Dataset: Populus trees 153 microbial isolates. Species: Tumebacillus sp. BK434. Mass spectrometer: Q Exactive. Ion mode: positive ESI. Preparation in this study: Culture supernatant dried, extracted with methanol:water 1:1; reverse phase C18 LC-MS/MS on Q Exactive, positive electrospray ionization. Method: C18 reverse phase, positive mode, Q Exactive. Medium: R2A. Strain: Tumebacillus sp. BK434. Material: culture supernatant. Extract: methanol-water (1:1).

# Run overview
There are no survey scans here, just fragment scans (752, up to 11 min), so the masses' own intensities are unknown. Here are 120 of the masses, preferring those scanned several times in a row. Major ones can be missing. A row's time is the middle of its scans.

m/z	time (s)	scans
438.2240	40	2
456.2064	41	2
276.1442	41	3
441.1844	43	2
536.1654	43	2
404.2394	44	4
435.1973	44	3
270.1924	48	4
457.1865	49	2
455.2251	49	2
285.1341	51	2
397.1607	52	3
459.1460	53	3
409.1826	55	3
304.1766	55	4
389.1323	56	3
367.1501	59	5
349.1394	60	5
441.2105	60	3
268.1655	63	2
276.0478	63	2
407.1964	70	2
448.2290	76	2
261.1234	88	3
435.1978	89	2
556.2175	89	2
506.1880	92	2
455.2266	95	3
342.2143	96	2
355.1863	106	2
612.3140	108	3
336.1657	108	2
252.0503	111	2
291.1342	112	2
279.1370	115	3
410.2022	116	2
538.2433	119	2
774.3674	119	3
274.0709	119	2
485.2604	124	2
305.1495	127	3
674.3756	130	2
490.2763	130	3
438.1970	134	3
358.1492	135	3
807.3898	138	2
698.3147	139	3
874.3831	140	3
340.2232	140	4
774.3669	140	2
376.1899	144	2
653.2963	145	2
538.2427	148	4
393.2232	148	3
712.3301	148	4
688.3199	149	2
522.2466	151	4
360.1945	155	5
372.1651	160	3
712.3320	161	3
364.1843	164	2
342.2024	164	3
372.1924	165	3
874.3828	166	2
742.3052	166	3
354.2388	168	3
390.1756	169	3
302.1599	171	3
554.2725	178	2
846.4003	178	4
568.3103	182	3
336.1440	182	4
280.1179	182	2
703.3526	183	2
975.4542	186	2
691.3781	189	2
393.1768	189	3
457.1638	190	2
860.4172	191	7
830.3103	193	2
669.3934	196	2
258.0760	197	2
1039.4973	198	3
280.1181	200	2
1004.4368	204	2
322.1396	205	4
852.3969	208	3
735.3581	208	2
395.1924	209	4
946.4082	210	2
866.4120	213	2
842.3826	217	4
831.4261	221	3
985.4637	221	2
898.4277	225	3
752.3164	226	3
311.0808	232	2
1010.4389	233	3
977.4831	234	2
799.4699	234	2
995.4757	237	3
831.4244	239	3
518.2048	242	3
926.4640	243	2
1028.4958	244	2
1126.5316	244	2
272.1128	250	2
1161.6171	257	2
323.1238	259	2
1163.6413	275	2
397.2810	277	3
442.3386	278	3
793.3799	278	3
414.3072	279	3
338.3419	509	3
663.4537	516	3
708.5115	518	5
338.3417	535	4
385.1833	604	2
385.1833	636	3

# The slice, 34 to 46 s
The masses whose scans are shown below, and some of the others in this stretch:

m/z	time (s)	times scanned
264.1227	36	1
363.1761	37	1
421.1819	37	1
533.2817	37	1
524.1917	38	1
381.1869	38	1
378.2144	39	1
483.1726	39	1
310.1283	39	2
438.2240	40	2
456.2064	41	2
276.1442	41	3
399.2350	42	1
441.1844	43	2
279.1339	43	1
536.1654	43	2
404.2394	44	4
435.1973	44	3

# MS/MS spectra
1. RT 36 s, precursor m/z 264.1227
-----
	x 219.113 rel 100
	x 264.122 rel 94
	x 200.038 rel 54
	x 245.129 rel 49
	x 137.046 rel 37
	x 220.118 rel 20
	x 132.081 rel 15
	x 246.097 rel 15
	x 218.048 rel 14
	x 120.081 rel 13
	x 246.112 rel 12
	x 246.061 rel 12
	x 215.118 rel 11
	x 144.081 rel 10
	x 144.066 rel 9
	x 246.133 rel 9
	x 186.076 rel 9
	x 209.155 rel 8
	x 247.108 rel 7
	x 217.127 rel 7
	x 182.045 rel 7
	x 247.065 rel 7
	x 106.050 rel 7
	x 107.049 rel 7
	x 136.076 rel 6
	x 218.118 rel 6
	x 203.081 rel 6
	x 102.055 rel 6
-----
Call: Likely calcium adduct ion: CaC8H22N3O4+.

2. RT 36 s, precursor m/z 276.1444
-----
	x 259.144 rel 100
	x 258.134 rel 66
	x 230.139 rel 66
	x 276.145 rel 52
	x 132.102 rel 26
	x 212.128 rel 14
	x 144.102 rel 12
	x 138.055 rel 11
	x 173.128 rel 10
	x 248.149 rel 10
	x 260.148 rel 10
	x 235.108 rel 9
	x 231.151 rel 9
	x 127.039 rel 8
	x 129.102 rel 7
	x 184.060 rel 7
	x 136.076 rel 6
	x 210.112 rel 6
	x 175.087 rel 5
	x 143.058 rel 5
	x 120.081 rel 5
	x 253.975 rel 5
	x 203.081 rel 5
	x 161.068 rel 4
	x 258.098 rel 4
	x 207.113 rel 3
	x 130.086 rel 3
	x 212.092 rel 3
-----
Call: C12H22NO6+; most likely C12H21NO6 as [M+H]+. No structure assigned. A better scan would help confirm this.
Peaks:
  276.145: precursor
  258.134: C12H20NO5+ loss of H2O
  248.149: C11H22NO5+ loss of CO
  230.139: C11H20NO4+ loss of CH2O2
  212.128: C11H18NO3+ loss of CH2O2 + H2O
  210.112: C11H16NO3+
  144.102: C7H14NO2+
  138.055: C7H8NO2+
  136.076: C8H10NO+
  132.102: C6H14NO2+
  127.039: C6H7O3+
  120.081: C8H10N+

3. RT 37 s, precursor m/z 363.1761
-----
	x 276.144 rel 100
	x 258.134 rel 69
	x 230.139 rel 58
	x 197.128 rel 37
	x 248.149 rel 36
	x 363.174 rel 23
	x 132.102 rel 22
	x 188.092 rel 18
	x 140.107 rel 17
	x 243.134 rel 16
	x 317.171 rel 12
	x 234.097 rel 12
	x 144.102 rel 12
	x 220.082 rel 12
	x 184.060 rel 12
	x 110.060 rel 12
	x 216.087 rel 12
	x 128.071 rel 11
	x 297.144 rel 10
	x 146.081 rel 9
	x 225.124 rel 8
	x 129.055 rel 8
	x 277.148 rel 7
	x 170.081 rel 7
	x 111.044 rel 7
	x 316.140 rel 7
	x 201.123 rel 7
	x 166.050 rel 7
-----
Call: C15H27N2O8+; most likely C15H26N2O8 as [M+H]+. No structure assigned. Class: Carboxylic acids and derivatives.
Peaks:
  363.174: precursor
  317.171: C14H25N2O6+ loss of CH2O2
  316.140: C14H22NO7+ loss of CH5NO
  297.144: C14H21N2O5+
  276.144: C12H22NO6+ loss of C3H5NO2
  258.134: C12H20NO5+
  248.149: C11H22NO5+
  243.134: C11H19N2O4+
  234.097: C9H16NO6+
  230.139: C11H20NO4+
  225.124: C11H17N2O3+
  220.082: C8H14NO6+
  216.087: C9H14NO5+
  201.123: C9H17N2O3+
  197.128: C10H17N2O2+
  188.092: C8H14NO4+
  184.060: C8H10NO4+
  170.081: C8H12NO3+
  166.050: C8H8NO3+
  146.081: C6H12NO3+
  144.102: C7H14NO2+
  140.107: C8H14NO+
  132.102: C6H14NO2+
  129.055: C6H9O3+
  128.071: C6H10NO2+
  111.044: C6H7O2+
  110.060: C6H8NO+

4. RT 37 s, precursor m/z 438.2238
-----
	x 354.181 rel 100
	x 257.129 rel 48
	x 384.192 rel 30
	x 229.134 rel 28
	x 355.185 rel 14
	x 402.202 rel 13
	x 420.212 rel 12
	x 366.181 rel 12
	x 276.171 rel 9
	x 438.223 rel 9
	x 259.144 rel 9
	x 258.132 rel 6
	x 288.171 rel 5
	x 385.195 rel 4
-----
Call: C21H32N3O7+; most likely C21H31N3O7 as [M+H]+. No structure assigned.
Peaks:
  438.223: precursor
  420.212: C21H30N3O6+ loss of H2O
  402.202: C21H28N3O5+ loss of 2 H2O
  384.192: C21H26N3O4+ loss of 3 H2O
  366.181: C21H24N3O3+
  354.181: C20H24N3O3+
  288.171: C16H22N3O2+
  276.171: C15H22N3O2+
  259.144: C15H19N2O2+
  257.129: C15H17N2O2+
  229.134: C14H17N2O+

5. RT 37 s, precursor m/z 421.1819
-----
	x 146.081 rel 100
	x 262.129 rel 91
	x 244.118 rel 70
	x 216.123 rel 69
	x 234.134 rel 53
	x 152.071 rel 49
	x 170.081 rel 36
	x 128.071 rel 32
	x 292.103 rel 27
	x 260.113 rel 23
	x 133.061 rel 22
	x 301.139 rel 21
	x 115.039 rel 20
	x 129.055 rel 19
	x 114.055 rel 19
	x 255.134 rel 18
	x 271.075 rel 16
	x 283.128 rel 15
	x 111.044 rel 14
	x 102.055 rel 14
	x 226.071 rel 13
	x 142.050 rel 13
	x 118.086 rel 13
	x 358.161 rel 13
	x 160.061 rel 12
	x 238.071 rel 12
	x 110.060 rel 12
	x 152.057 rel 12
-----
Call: Best ion formula, uncertain: C17H29N2O10+.
Peaks:
  301.139: C13H21N2O6+
  292.103: C11H18NO8+
  283.128: C13H19N2O5+
  262.129: C11H20NO6+
  260.113: C11H18NO6+
  255.134: C12H19N2O4+
  244.118: C11H18NO5+
  234.134: C10H20NO5+
  226.071: C10H12NO5+
  216.123: C10H18NO4+
  170.081: C8H12NO3+
  160.061: C6H10NO4+
  152.071: C8H10NO2+
  146.081: C6H12NO3+
  142.050: C6H8NO3+
  133.061: C4H9N2O3+
  129.055: C6H9O3+
  128.071: C6H10NO2+
  118.086: C5H12NO2+
  115.039: C5H7O3+
  114.055: C5H8NO2+
  111.044: C6H7O2+
  110.060: C6H8NO+
  102.055: C4H8NO2+

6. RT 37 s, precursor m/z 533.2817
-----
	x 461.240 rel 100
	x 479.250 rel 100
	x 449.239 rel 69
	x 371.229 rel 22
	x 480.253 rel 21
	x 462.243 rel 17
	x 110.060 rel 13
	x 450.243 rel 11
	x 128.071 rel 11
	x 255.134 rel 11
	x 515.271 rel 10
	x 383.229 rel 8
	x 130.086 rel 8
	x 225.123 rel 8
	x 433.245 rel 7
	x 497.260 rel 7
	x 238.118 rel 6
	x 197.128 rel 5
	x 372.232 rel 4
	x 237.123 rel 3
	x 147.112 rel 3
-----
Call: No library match. No confident formula. Losses from the precursor: 3 H2O to 479.250, C6H10O5 to 371.229. Fragments with one fitting formula: 130.086 C6H12NO2+, 128.071 C6H10NO2+, 110.060 C6H8NO+.

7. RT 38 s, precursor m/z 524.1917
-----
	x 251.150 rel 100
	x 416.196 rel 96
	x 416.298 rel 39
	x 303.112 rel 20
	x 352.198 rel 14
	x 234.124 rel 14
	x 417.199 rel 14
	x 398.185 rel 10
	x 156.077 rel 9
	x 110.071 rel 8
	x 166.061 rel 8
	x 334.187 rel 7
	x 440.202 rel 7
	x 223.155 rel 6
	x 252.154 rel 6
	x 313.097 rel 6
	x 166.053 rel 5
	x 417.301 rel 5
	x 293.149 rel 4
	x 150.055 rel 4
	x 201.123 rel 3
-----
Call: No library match. No confident formula. Fragments with one fitting formula: 156.077 C6H10N3O2+, 110.071 C5H8N3+.

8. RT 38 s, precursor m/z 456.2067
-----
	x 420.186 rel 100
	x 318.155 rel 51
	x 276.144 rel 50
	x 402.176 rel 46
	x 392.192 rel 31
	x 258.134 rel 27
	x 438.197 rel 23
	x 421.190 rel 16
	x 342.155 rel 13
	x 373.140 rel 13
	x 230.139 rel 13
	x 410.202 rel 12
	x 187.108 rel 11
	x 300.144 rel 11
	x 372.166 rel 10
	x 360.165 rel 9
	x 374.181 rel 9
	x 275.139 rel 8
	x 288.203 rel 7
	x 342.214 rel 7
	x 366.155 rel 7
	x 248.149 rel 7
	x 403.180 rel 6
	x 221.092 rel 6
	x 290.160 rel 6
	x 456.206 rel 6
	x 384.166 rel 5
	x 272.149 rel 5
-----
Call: C18H34NO12+; most likely C18H33NO12 as [M+H]+. No structure assigned.
Peaks:
  456.206: precursor
  438.197: C18H32NO11+ loss of H2O
  420.186: C18H30NO10+ loss of 2 H2O
  410.202: C17H32NO10+ loss of CH2O2
  402.176: C18H28NO9+ loss of 3 H2O
  392.192: C17H30NO9+ loss of CH2O2 + H2O
  384.166: C18H26NO8+
  374.181: C17H28NO8+
  372.166: C17H26NO8+
  366.155: C18H24NO7+
  360.165: C16H26NO8+
  342.214: C14H32NO8+
  342.155: C16H24NO7+
  318.155: C14H24NO7+
  290.160: C13H24NO6+
  276.144: C12H22NO6+
  272.149: C13H22NO5+
  258.134: C12H20NO5+
  248.149: C11H22NO5+
  230.139: C11H20NO4+
Possible structures for C18H33NO12 [M+H]+ (probability):
  CC(C)CC(NCC1(O)OCC(O)C(OC2OC(CO)C(O)C(O)C2O)C1O)C(=O)O: 0.08
  CCC(C)C(C(=O)O)N(CC1(O)OCC(O)C(O)C1O)CC1(O)OCC(O)C(O)C1O (in silico): 0.04
  other: 0.88

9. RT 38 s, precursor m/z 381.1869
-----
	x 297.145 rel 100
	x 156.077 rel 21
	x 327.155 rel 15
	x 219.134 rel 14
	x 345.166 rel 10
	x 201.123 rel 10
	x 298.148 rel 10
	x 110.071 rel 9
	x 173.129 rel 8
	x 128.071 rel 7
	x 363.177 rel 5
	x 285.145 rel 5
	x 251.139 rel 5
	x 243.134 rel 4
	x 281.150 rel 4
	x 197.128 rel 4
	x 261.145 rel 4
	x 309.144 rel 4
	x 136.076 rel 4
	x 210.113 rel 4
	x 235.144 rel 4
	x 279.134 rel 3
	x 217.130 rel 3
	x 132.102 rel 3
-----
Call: C15H29N2O9+; most likely C15H28N2O9 as [M+H]+. No structure assigned.
Peaks:
  363.177: C15H27N2O8+ loss of H2O
  345.166: C15H25N2O7+ loss of 2 H2O
  327.155: C15H23N2O6+ loss of 3 H2O
  309.144: C15H21N2O5+
  297.145: C14H21N2O5+
  285.145: C13H21N2O5+
  281.150: C14H21N2O4+
  261.145: C11H21N2O5+
  251.139: C13H19N2O3+
  243.134: C11H19N2O4+
  219.134: C9H19N2O4+
  201.123: C9H17N2O3+
  197.128: C10H17N2O2+
  173.129: C8H17N2O2+
  128.071: C6H10NO2+

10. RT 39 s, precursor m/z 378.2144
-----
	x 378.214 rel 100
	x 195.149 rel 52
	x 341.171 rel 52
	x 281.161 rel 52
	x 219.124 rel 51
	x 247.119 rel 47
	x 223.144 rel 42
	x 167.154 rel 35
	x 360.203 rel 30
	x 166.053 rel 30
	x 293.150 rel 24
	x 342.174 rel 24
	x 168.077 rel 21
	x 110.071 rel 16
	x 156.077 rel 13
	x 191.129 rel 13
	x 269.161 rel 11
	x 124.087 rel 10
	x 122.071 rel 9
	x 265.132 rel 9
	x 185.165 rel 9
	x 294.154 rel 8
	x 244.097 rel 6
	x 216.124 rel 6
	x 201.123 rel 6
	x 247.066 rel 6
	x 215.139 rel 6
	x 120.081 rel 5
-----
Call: Best ion formula, uncertain: C18H28N5O4+. A better scan would help confirm this.
Peaks:
  378.214: precursor
  360.203: C18H26N5O3+ loss of H2O
  293.150: C15H21N2O4+ loss of C3H7N3
  281.161: C13H21N4O3+ loss of C5H7NO
  269.161: C12H21N4O3+
  247.119: C12H15N4O2+
  244.097: C14H14NO3+
  223.144: C12H19N2O2+
  219.124: C11H15N4O+
  216.124: C10H18NO4+
  215.139: C10H19N2O3+
  201.123: C9H17N2O3+
  195.149: C11H19N2O+
  191.129: C10H15N4+
  185.165: C10H21N2O+
  168.077: C7H10N3O2+
  167.154: C10H19N2+
  166.053: C11H6N2+•
  156.077: C6H10N3O2+
  124.087: C6H10N3+
  122.071: C6H8N3+
  120.081: C8H10N+
  110.071: C5H8N3+

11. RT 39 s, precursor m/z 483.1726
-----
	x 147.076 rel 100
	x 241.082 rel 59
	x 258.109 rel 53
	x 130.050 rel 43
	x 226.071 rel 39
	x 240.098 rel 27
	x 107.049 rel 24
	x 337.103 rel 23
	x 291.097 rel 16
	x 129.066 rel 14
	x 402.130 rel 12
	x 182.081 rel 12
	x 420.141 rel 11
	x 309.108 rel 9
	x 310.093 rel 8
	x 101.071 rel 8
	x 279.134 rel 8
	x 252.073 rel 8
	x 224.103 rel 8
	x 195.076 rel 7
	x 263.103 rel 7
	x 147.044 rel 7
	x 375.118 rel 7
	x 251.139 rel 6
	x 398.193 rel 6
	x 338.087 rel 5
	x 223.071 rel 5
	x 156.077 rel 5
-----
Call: C20H27N4O10+; most likely C20H26N4O10 as [M+H]+. No structure assigned.
Peaks:
  420.141: C19H22N3O8+ loss of CH5NO2
  402.130: C19H20N3O7+
  375.118: C18H19N2O7+
  338.087: C15H16NO8+
  337.103: C15H17N2O7+
  310.093: C14H16NO7+
  309.108: C14H17N2O6+
  291.097: C14H15N2O5+
  279.134: C14H19N2O4+
  263.103: C13H15N2O4+
  258.109: C10H16N3O5+
  251.139: C13H19N2O3+
  241.082: C10H13N2O5+
  240.098: C10H14N3O4+
  226.071: C10H12NO5+
  224.103: C10H14N3O3+
  223.071: C10H11N2O4+
  195.076: C9H11N2O3+
  182.081: C9H12NO3+
  156.077: C6H10N3O2+
  147.076: C5H11N2O3+
  147.044: C9H7O2+
  130.050: C5H8NO3+
  129.066: C5H9N2O2+
  107.049: C7H7O+
  101.071: C4H9N2O+

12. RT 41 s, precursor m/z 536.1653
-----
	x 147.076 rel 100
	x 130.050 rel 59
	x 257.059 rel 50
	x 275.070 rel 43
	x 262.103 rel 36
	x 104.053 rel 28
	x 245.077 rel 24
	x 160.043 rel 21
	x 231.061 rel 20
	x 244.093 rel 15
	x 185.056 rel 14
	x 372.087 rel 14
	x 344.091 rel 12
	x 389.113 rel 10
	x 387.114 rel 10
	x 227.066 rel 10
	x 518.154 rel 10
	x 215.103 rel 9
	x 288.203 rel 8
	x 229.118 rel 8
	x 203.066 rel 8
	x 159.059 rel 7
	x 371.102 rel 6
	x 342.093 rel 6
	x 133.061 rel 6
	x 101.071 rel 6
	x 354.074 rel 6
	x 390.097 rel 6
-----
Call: C19H30N5O11S+; most likely C19H29N5O11S as [M+H]+. No structure assigned. Class: Polypeptides.
Peaks:
  518.154: C19H28N5O10S+ loss of H2O
  390.097: C14H20N3O8S+
  372.087: C14H18N3O7S+
  354.074: C14H16N3O6S+
  344.091: C13H18N3O6S+
  342.093: C13H16N3O8+
  288.203: C12H26N5O3+
  262.103: C9H16N3O6+
  245.077: C9H13N2O6+
  244.093: C9H14N3O5+
  231.061: C8H11N2O6+
  229.118: C10H17N2O4+
  227.066: C9H11N2O5+
  215.103: C9H15N2O4+
  203.066: C7H11N2O5+
  185.056: C7H9N2O4+
  160.043: C6H10NO2S+
  159.059: C6H11N2OS+
  147.076: C5H11N2O3+
  133.061: C4H9N2O3+
  130.050: C5H8NO3+
  104.053: C4H10NS+
  101.071: C4H9N2O+

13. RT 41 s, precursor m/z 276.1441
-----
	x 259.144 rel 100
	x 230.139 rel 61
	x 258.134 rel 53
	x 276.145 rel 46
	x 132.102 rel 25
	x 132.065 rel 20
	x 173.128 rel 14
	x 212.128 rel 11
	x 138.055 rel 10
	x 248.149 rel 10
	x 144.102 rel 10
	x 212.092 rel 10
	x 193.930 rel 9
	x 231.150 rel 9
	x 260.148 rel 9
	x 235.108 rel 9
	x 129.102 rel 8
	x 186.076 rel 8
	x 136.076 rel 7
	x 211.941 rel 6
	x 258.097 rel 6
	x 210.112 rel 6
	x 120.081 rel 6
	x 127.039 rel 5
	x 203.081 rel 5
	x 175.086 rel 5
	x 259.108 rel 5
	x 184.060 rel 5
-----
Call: C12H22NO6+; most likely C12H21NO6 as [M+H]+. No structure assigned. A better scan would help confirm this.
Peaks:
  276.145: precursor
  258.134: C12H20NO5+ loss of H2O
  248.149: C11H22NO5+ loss of CO
  230.139: C11H20NO4+ loss of CH2O2
  212.128: C11H18NO3+ loss of CH2O2 + H2O
  212.092: C10H14NO4+
  210.112: C11H16NO3+
  186.076: C8H12NO4+ loss of C4H10O2
  144.102: C7H14NO2+
  138.055: C7H8NO2+
  136.076: C8H10NO+
  132.102: C6H14NO2+
  132.065: C5H10NO3+
  127.039: C6H7O3+
  120.081: C8H10N+

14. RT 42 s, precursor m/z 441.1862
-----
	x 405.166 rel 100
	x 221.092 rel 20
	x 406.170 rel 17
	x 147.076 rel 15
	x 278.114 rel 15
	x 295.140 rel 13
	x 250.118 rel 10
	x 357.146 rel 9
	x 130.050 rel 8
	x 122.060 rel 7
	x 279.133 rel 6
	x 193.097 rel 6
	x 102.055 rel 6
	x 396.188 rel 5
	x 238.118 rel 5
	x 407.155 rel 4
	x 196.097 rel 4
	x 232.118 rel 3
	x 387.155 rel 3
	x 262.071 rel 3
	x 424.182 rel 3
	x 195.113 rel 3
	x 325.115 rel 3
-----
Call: C20H29N2O9+; most likely C20H28N2O9 as [M+H]+. No structure assigned. A better scan would help confirm this.
Peaks:
  405.166: C20H25N2O7+ loss of 2 H2O
  357.146: C19H21N2O5+
  295.140: C12H23O8+
  279.133: C14H19N2O4+
  221.092: C11H13N2O3+
  196.097: C10H14NO3+
  193.097: C10H13N2O2+
  147.076: C5H11N2O3+
  130.050: C5H8NO3+
  122.060: C7H8NO+
  102.055: C4H8NO2+

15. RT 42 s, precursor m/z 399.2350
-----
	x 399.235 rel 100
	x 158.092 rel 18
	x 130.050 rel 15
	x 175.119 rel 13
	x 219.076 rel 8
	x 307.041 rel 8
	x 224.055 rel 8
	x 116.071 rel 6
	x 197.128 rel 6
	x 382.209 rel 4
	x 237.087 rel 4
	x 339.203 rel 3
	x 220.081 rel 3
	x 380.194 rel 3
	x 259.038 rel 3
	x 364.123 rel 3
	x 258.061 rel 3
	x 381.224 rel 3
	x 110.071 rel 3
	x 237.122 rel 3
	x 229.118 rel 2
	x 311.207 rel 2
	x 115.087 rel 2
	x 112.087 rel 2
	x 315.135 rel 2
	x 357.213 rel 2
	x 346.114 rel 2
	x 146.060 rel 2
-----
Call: [M+H]+ of C17H30N6O5; a weak lead is CC(C)CC(NC(=O)C1CCC(=O)N1)C(=O)NC(CCCN=C(N)N)C(=O)O or something close to it.
Peaks:
  399.235: precursor
  382.209: C17H28N5O5+ loss of NH3
  381.224: C17H29N6O4+ loss of H2O
  357.213: C16H29N4O5+ loss of CH2N2
  339.203: C16H27N4O4+ loss of CH4N2O
  311.207: C15H27N4O3+ loss of C2H4N2O2
  237.122: C10H15N5O2+•
  237.087: C11H13N2O4+
  229.118: C10H17N2O4+
  224.055: C10H10NO5+
  219.076: C11H11N2O3+
  197.128: C10H17N2O2+
  175.119: C6H15N4O2+
  158.092: C6H12N3O2+
  146.060: C9H8NO+
  130.050: C5H8NO3+
  116.071: C5H10NO2+
  115.087: C5H11N2O+
  112.087: C5H10N3+
  110.071: C5H8N3+
Possible structures for C17H30N6O5 [M+H]+ (probability):
  CC(C)CC(NC(=O)C1CCC(=O)N1)C(=O)NC(CCCN=C(N)N)C(=O)O: 0.13
  other: 0.87

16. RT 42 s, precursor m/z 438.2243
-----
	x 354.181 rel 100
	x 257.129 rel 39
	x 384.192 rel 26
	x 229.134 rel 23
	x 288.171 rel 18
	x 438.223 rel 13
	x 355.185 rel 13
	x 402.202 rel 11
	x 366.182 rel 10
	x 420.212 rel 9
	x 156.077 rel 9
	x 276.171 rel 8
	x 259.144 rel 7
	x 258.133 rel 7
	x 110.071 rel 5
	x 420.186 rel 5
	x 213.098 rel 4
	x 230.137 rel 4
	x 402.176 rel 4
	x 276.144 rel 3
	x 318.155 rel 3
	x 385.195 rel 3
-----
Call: C21H32N3O7+; most likely C21H31N3O7 as [M+H]+. No structure assigned.
Peaks:
  438.223: precursor
  420.212: C21H30N3O6+ loss of H2O
  402.202: C21H28N3O5+ loss of 2 H2O
  384.192: C21H26N3O4+ loss of 3 H2O
  366.182: C21H24N3O3+
  354.181: C20H24N3O3+
  288.171: C16H22N3O2+
  276.171: C15H22N3O2+
  259.144: C15H19N2O2+
  257.129: C15H17N2O2+
  229.134: C14H17N2O+
  213.098: C7H17O7+
  156.077: C6H10N3O2+
  110.071: C5H8N3+

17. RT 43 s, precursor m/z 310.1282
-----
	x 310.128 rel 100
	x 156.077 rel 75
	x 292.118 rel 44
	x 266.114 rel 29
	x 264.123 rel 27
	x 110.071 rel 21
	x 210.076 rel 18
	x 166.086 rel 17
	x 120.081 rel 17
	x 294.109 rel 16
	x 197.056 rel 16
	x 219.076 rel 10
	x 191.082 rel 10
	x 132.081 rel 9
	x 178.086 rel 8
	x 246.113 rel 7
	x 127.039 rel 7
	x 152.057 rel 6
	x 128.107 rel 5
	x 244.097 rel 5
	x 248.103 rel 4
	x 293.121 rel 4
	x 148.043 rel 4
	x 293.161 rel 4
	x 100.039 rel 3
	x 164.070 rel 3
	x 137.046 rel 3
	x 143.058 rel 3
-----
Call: C15H20NO6+; most likely C15H19NO6 as [M+H]+. No structure assigned.

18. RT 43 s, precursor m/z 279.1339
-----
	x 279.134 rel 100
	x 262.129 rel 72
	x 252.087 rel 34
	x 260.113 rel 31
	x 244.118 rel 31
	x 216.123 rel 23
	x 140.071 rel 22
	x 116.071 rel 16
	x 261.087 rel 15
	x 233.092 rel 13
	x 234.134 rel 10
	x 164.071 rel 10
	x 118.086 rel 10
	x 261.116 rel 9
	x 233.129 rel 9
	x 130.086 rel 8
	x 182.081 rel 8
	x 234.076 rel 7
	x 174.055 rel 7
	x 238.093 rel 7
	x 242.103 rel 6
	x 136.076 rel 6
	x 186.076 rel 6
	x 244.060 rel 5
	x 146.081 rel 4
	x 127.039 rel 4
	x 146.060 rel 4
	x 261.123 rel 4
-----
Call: C14H19N2O4+; most likely C14H18N2O4 as [M+H]+. No structure assigned.

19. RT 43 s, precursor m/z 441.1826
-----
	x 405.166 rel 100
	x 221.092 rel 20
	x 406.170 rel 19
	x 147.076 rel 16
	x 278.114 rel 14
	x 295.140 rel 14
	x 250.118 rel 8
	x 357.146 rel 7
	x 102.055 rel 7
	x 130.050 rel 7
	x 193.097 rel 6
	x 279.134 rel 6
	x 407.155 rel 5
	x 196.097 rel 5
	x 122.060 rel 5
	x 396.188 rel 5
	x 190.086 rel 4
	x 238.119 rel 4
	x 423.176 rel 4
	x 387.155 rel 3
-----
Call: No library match. No confident formula. Fragments with one fitting formula: 147.076 C5H11N2O3+, 130.050 C5H8NO3+, 102.055 C4H8NO2+.

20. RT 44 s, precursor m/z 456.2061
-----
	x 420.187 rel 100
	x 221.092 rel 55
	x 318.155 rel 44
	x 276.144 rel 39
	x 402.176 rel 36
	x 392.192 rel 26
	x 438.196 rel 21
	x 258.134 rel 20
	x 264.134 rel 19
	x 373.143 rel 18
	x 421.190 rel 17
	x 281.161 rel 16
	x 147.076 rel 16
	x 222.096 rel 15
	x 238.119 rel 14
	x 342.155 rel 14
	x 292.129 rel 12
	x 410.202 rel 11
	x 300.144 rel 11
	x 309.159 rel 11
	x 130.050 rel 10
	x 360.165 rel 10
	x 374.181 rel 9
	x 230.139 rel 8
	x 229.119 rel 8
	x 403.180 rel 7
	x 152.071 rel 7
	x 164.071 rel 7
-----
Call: C18H34NO12+; most likely C18H33NO12 as [M+H]+. No structure assigned.
Peaks:
  438.196: C18H32NO11+ loss of H2O
  420.187: C18H30NO10+ loss of 2 H2O
  410.202: C17H32NO10+ loss of CH2O2
  402.176: C18H28NO9+ loss of 3 H2O
  392.192: C17H30NO9+ loss of CH2O2 + H2O
  374.181: C17H28NO8+
  360.165: C16H26NO8+
  342.155: C16H24NO7+
  318.155: C14H24NO7+
  276.144: C12H22NO6+
  258.134: C12H20NO5+
  230.139: C11H20NO4+
  164.071: C9H10NO2+
  152.071: C8H10NO2+
  130.050: C5H8NO3+
Possible structures for C18H33NO12 [M+H]+ (probability):
  CC(C)CC(NCC1(O)OCC(O)C(OC2OC(CO)C(O)C(O)C2O)C1O)C(=O)O: 0.08
  CCC(C)C(C(=O)O)N(CC1(O)OCC(O)C(O)C1O)CC1(O)OCC(O)C(O)C1O (in silico): 0.04
  other: 0.88

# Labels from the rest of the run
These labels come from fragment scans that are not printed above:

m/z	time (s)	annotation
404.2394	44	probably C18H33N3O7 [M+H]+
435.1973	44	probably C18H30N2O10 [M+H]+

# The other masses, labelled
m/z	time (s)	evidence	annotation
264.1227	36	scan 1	probably a calcium adduct ion
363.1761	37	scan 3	probably C15H26N2O8 [M+H]+
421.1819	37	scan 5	tentatively C17H29N2O10+
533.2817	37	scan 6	unlabelled
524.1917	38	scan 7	unlabelled
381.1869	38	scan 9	probably C15H28N2O9 [M+H]+
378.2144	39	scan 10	tentatively C18H28N5O4+
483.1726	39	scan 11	probably C20H26N4O10 [M+H]+
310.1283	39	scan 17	probably C15H19NO6 [M+H]+
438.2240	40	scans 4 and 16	probably C21H31N3O7 [M+H]+
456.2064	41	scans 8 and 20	probably C18H33NO12 [M+H]+
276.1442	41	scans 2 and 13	probably C12H21NO6 [M+H]+
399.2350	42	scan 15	tentatively CC(C)CC(NC(=O)C1CCC(=O)N1)C(=O)NC(CCCN=C(N)N)C(=O)O or an isomer, C17H30N6O5 [M+H]+
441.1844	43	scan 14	probably C20H28N2O9 [M+H]+
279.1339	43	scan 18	probably C14H18N2O4 [M+H]+
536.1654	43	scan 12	probably C19H29N5O11S [M+H]+